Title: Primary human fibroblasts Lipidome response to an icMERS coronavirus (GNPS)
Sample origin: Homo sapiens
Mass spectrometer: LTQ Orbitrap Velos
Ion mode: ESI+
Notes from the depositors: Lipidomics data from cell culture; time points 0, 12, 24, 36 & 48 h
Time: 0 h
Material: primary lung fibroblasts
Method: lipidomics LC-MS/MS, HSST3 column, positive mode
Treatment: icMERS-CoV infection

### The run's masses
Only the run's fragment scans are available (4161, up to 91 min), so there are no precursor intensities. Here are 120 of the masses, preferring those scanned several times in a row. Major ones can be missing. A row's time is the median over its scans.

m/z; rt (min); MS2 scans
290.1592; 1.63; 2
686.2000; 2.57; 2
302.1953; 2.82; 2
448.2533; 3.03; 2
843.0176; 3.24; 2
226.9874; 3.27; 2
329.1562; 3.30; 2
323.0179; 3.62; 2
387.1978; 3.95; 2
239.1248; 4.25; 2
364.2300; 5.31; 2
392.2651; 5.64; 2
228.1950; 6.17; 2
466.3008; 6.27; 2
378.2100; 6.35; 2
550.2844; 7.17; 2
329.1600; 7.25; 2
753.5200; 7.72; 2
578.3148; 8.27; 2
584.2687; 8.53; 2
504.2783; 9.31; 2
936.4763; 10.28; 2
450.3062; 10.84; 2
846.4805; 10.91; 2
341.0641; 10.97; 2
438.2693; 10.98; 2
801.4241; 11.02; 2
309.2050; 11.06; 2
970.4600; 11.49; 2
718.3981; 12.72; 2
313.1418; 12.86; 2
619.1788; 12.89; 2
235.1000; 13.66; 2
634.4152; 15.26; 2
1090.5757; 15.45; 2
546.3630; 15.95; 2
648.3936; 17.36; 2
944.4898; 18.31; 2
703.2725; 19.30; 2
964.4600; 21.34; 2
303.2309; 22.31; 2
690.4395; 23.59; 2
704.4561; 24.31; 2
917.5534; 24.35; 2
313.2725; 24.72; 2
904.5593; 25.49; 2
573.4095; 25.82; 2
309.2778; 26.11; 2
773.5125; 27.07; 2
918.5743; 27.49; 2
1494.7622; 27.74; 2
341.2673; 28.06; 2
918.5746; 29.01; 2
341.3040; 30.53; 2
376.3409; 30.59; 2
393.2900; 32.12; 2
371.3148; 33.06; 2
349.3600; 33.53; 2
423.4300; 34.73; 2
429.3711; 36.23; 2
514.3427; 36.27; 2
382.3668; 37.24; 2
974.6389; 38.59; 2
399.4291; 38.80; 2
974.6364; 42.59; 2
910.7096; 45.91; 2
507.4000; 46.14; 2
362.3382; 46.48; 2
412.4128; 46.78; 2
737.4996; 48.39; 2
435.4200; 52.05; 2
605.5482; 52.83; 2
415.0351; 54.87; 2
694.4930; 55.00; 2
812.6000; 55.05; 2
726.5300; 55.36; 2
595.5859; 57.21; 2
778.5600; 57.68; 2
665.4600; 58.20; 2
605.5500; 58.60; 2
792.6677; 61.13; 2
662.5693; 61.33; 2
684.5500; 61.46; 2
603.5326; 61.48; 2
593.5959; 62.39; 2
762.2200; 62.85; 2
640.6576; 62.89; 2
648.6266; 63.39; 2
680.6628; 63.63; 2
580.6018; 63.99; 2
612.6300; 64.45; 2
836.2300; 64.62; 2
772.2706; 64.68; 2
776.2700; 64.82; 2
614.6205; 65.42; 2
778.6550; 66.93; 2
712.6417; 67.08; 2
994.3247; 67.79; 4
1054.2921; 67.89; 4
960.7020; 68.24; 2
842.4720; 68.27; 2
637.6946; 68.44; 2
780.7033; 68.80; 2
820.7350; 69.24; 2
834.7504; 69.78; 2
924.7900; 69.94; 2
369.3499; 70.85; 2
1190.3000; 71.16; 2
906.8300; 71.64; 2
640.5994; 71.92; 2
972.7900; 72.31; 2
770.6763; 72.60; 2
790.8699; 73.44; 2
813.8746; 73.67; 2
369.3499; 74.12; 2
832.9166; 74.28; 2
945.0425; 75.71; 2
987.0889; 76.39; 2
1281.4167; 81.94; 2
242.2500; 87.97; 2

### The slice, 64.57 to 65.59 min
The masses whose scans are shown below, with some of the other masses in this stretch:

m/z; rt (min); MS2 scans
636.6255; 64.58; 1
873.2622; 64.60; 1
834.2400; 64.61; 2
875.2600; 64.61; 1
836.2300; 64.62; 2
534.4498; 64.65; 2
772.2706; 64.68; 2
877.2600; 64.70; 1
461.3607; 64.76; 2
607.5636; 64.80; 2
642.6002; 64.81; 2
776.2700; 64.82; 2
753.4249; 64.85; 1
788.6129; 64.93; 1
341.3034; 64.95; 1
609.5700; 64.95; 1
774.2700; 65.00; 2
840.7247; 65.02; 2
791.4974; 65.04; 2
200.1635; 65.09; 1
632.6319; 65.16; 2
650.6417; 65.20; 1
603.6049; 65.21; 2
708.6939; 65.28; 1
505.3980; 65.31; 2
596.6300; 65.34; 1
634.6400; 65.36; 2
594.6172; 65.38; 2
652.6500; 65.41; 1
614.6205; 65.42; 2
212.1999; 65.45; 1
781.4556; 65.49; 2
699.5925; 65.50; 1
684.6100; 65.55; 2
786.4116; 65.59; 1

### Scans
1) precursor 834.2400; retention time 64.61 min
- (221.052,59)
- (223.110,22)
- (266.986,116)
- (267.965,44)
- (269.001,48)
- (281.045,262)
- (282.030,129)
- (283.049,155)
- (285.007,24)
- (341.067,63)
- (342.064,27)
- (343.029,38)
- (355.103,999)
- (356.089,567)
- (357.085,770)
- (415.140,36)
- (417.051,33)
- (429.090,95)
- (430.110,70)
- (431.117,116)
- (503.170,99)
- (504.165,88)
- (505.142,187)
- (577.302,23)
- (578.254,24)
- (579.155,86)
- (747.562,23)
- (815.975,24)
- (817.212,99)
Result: Best ion formula, uncertain: C38H44NO20+. A better scan would help confirm this. Confidence 0.72.
Peaks:
266.986 C6H5NO11+•
281.045 C16H9O5+
355.103 C16H19O9+
357.085 C18H15NO7+•
430.110 C21H20NO9+
431.117 C18H23O12+
503.170 C29H27O8+
504.165 C28H26NO8+
505.142 C20H27NO14+•
579.155 C23H31O17+
817.212 C38H41O20+ (loss of NH3)

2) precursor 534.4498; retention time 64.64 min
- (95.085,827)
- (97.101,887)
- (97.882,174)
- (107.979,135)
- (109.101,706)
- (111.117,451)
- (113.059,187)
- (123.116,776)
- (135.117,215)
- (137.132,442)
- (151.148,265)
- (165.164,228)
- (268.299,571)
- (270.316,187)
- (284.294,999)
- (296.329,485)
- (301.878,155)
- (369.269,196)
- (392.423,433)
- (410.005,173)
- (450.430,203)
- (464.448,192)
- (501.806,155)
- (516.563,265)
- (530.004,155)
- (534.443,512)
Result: Candidate ion formulas, none certain: C33H60NO4+ 0.77. Assuming C33H60NO4+: fragments: 450.430 C29H56NO2+, 392.423 C27H54N+, 296.329 C20H42N+, 284.294 C18H38NO+, 270.316 C18H40N+, 268.299 C18H38N+, 151.148 C11H19+, 137.132 C10H17+, 135.117 C10H15+, 123.116 C9H15+, 113.059 C6H9O2+, 111.117 C8H15+, 109.101 C8H13+, 97.101 C7H13+, 95.085 C7H11+.

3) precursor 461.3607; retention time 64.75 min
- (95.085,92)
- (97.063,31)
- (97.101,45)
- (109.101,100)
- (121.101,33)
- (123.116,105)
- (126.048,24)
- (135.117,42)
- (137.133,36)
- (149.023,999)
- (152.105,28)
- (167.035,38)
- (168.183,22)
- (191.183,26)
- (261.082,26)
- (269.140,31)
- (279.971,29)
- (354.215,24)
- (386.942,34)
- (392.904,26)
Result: Ion C29H49O4+, likely [M+H]+ of C29H48O4; structure open. Confidence 0.89. Likely class: Benzene and substituted derivatives.
Peaks:
95.085 C7H11+
97.101 C7H13+
109.101 C8H13+
123.116 C9H15+
135.117 C10H15+
149.023 C8H5O3+
Ranked candidates for C29H48O4 [M+H]+:
1-O-decyl 2-O-undecyl benzene-1,2-dicarboxylate, CCCCCCCCCCCOC(=O)c1ccccc1C(=O)OCCCCCCCCCC, p=0.19
2-henicosoxycarbonylbenzoic acid, CCCCCCCCCCCCCCCCCCCCCOC(=O)c1ccccc1C(=O)O, p=0.07
1-O-decyl 2-O-(9-methyldecyl) benzene-1,2-dicarboxylate, CCCCCCCCCCOC(=O)c1ccccc1C(=O)OCCCCCCCCC(C)C, p=0.03
none of these, p=0.71

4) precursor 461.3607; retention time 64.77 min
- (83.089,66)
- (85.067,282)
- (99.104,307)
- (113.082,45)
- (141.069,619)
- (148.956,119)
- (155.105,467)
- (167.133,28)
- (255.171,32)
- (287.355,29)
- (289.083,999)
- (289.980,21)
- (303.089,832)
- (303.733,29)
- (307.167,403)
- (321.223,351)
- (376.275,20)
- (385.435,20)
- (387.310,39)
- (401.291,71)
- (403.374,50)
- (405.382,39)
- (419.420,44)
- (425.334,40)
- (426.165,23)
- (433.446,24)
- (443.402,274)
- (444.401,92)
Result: Composition C29H49O4+; not identified further. A better scan would help confirm this. Some main peaks are unassigned, so the spectrum may be mixed.

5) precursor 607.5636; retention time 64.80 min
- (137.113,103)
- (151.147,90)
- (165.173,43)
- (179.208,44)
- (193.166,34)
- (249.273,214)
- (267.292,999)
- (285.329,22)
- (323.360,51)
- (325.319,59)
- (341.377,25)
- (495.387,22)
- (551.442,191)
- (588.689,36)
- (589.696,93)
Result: Composition C39H75O4+; not identified further. A better scan would help confirm this.

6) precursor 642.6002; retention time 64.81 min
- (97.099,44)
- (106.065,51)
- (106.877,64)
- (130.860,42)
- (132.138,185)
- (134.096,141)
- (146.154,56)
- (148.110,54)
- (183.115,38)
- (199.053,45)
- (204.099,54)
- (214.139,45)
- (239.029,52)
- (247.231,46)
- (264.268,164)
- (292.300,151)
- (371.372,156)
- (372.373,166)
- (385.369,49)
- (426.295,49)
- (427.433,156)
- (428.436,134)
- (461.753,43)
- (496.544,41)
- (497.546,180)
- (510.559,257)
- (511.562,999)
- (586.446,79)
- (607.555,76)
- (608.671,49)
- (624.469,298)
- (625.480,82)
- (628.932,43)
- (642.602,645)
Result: Best ion formula, uncertain: C39H80NO5+.

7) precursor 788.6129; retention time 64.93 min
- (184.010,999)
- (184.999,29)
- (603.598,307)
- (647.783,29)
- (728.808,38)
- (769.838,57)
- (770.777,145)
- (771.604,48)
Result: Best ion formula, uncertain: C44H87NO8P+.

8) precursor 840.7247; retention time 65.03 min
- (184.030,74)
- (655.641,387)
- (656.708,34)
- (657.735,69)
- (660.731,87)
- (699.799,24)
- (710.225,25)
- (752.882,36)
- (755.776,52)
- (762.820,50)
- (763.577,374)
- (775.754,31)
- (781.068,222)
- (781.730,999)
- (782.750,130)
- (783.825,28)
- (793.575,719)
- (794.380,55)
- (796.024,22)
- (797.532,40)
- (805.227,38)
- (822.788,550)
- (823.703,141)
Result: Best ion formula, uncertain: C50H98NO8+.

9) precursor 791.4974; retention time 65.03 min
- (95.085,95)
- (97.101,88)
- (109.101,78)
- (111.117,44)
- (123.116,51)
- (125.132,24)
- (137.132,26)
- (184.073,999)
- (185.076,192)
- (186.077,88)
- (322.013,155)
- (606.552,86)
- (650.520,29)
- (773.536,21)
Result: Low-mass fragments fit 123.116 C9H15+, 109.101 C8H13+, 97.101 C7H13+, 95.085 C7H11+.

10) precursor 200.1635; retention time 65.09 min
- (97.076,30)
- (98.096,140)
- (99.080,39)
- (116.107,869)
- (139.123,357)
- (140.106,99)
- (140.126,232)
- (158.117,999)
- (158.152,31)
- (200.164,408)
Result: Ion C11H22NO2+, likely [M+H]+ of C11H21NO2; structure open. Confidence 0.74.
Peaks:
98.096 C6H12N+ (loss of C5H10O2)
116.107 C6H14NO+ (loss of C5H8O)
140.106 C8H14NO+ (loss of C3H8O)
158.117 C8H16NO2+ (loss of C3H6)
200.164 precursor

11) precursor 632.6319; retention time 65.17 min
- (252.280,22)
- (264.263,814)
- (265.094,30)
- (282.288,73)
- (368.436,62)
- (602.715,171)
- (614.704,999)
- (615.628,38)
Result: Best ion formula, uncertain: C42H82NO2+. Some main peaks are unassigned, so the spectrum may be mixed.

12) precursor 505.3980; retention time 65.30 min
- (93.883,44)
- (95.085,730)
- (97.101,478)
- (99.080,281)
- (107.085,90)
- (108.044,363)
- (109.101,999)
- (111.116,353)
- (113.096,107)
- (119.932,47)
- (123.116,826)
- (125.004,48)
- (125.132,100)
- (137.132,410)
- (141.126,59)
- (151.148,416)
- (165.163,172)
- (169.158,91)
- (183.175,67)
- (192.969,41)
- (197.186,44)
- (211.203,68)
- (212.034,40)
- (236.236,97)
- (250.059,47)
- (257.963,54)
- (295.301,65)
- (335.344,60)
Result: Candidate ion formulas, none certain: C30H53N2O4+ 0.72. The first would be C30H52N2O4 as [M+H]+. Assuming C30H53N2O4+: fragment formulas: 236.236 C16H30N+, 183.175 C12H23O+, 169.158 C11H21O+, 165.163 C12H21+, 151.148 C11H19+, 141.126 C9H17O+, 137.132 C10H17+, 125.132 C9H17+, 123.116 C9H15+, 113.096 C7H13O+, 111.116 C8H15+, 109.101 C8H13+, 108.044 C6H6NO+, 107.085 C8H11+, 99.080 C6H11O+, 97.101 C7H13+, 95.085 C7H11+.

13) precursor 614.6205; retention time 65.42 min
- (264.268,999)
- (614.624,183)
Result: Best ion formula, uncertain: C42H80NO+. Confidence 0.77.
Peaks:
264.268 C18H34N+
614.624 precursor

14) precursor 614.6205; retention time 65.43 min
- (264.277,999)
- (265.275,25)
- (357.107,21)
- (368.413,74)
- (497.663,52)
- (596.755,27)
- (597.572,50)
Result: Best ion formula, uncertain: C42H80NO+. A better scan would help confirm this. Some main peaks are unassigned, so the spectrum may be mixed.

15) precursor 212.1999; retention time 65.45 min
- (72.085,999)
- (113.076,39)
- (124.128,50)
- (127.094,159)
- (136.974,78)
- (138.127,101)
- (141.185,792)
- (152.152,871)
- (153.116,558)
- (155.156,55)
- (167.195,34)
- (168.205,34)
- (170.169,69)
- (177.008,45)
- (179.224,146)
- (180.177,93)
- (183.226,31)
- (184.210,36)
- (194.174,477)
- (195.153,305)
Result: Best ion formula, uncertain: C13H26NO+. Some main peaks are unassigned, so the spectrum may be mixed.

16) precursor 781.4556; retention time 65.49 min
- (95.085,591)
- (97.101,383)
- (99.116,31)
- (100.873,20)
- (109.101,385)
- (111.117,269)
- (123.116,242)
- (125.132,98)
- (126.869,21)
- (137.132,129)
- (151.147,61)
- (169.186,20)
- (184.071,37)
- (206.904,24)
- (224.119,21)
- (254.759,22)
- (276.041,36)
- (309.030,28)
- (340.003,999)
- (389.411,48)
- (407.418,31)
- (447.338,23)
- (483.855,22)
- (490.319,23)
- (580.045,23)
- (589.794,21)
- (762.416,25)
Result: Low-mass fragments fit 151.147 C11H19+, 137.132 C10H17+, 125.132 C9H17+, 123.116 C9H15+, 111.117 C8H15+, 109.101 C8H13+, 97.101 C7H13+, 95.085 C7H11+.

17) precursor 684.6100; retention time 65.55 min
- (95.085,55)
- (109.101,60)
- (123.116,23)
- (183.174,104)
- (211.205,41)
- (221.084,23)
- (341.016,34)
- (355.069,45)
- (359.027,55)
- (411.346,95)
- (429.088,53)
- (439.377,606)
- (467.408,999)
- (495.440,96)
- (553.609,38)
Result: triacylglycerol; TG 38:0; C41H78O6; [M+NH4]+.
Peaks:
95.085 C7H11+
109.101 C8H13+
183.174 C12H23O+
211.205 C14H27O+
411.346 C25H47O4+
439.377 C27H51O4+
467.408 C29H55O4+
495.440 C31H59O4+ (loss of C10H23NO2)

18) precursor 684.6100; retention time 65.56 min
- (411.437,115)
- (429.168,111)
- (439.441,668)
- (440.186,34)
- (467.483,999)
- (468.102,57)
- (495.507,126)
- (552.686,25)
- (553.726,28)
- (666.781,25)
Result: Composition C41H82NO6+; not identified further. A better scan would help confirm this.

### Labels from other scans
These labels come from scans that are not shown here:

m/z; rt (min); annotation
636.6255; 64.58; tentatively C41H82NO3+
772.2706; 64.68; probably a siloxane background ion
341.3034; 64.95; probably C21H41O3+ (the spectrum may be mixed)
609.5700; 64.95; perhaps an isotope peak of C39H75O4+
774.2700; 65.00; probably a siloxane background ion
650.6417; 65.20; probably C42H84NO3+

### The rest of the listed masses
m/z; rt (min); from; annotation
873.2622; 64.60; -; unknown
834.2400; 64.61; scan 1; tentatively C38H44NO20+
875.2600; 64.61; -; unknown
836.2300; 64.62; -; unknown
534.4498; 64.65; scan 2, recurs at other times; unknown (perhaps background, or a peak's tail)
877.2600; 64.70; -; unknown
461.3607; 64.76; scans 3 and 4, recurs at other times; probably C29H48O4 [M+H]+ (perhaps background, or a peak's tail)
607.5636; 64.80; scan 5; probably C39H75O4+
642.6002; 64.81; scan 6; tentatively C39H80NO5+
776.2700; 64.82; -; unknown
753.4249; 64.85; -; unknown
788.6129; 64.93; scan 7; tentatively C44H87NO8P+
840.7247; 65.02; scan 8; tentatively C50H98NO8+
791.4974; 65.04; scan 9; unknown
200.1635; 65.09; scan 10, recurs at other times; probably C11H21NO2 [M+H]+ (perhaps background, or a peak's tail)
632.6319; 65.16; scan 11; tentatively C42H82NO2+ (the spectrum may be mixed)
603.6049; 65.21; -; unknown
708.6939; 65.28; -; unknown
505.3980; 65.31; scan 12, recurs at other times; unknown (perhaps background, or a peak's tail)
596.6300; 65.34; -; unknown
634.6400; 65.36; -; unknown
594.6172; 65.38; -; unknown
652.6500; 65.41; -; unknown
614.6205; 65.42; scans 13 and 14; tentatively C42H80NO+
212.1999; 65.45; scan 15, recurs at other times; tentatively C13H26NO+ (the spectrum may be mixed) (perhaps background, or a peak's tail)
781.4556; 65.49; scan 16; unknown
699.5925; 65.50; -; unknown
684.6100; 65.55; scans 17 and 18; TG 38:0, C41H78O6 [M+NH4]+
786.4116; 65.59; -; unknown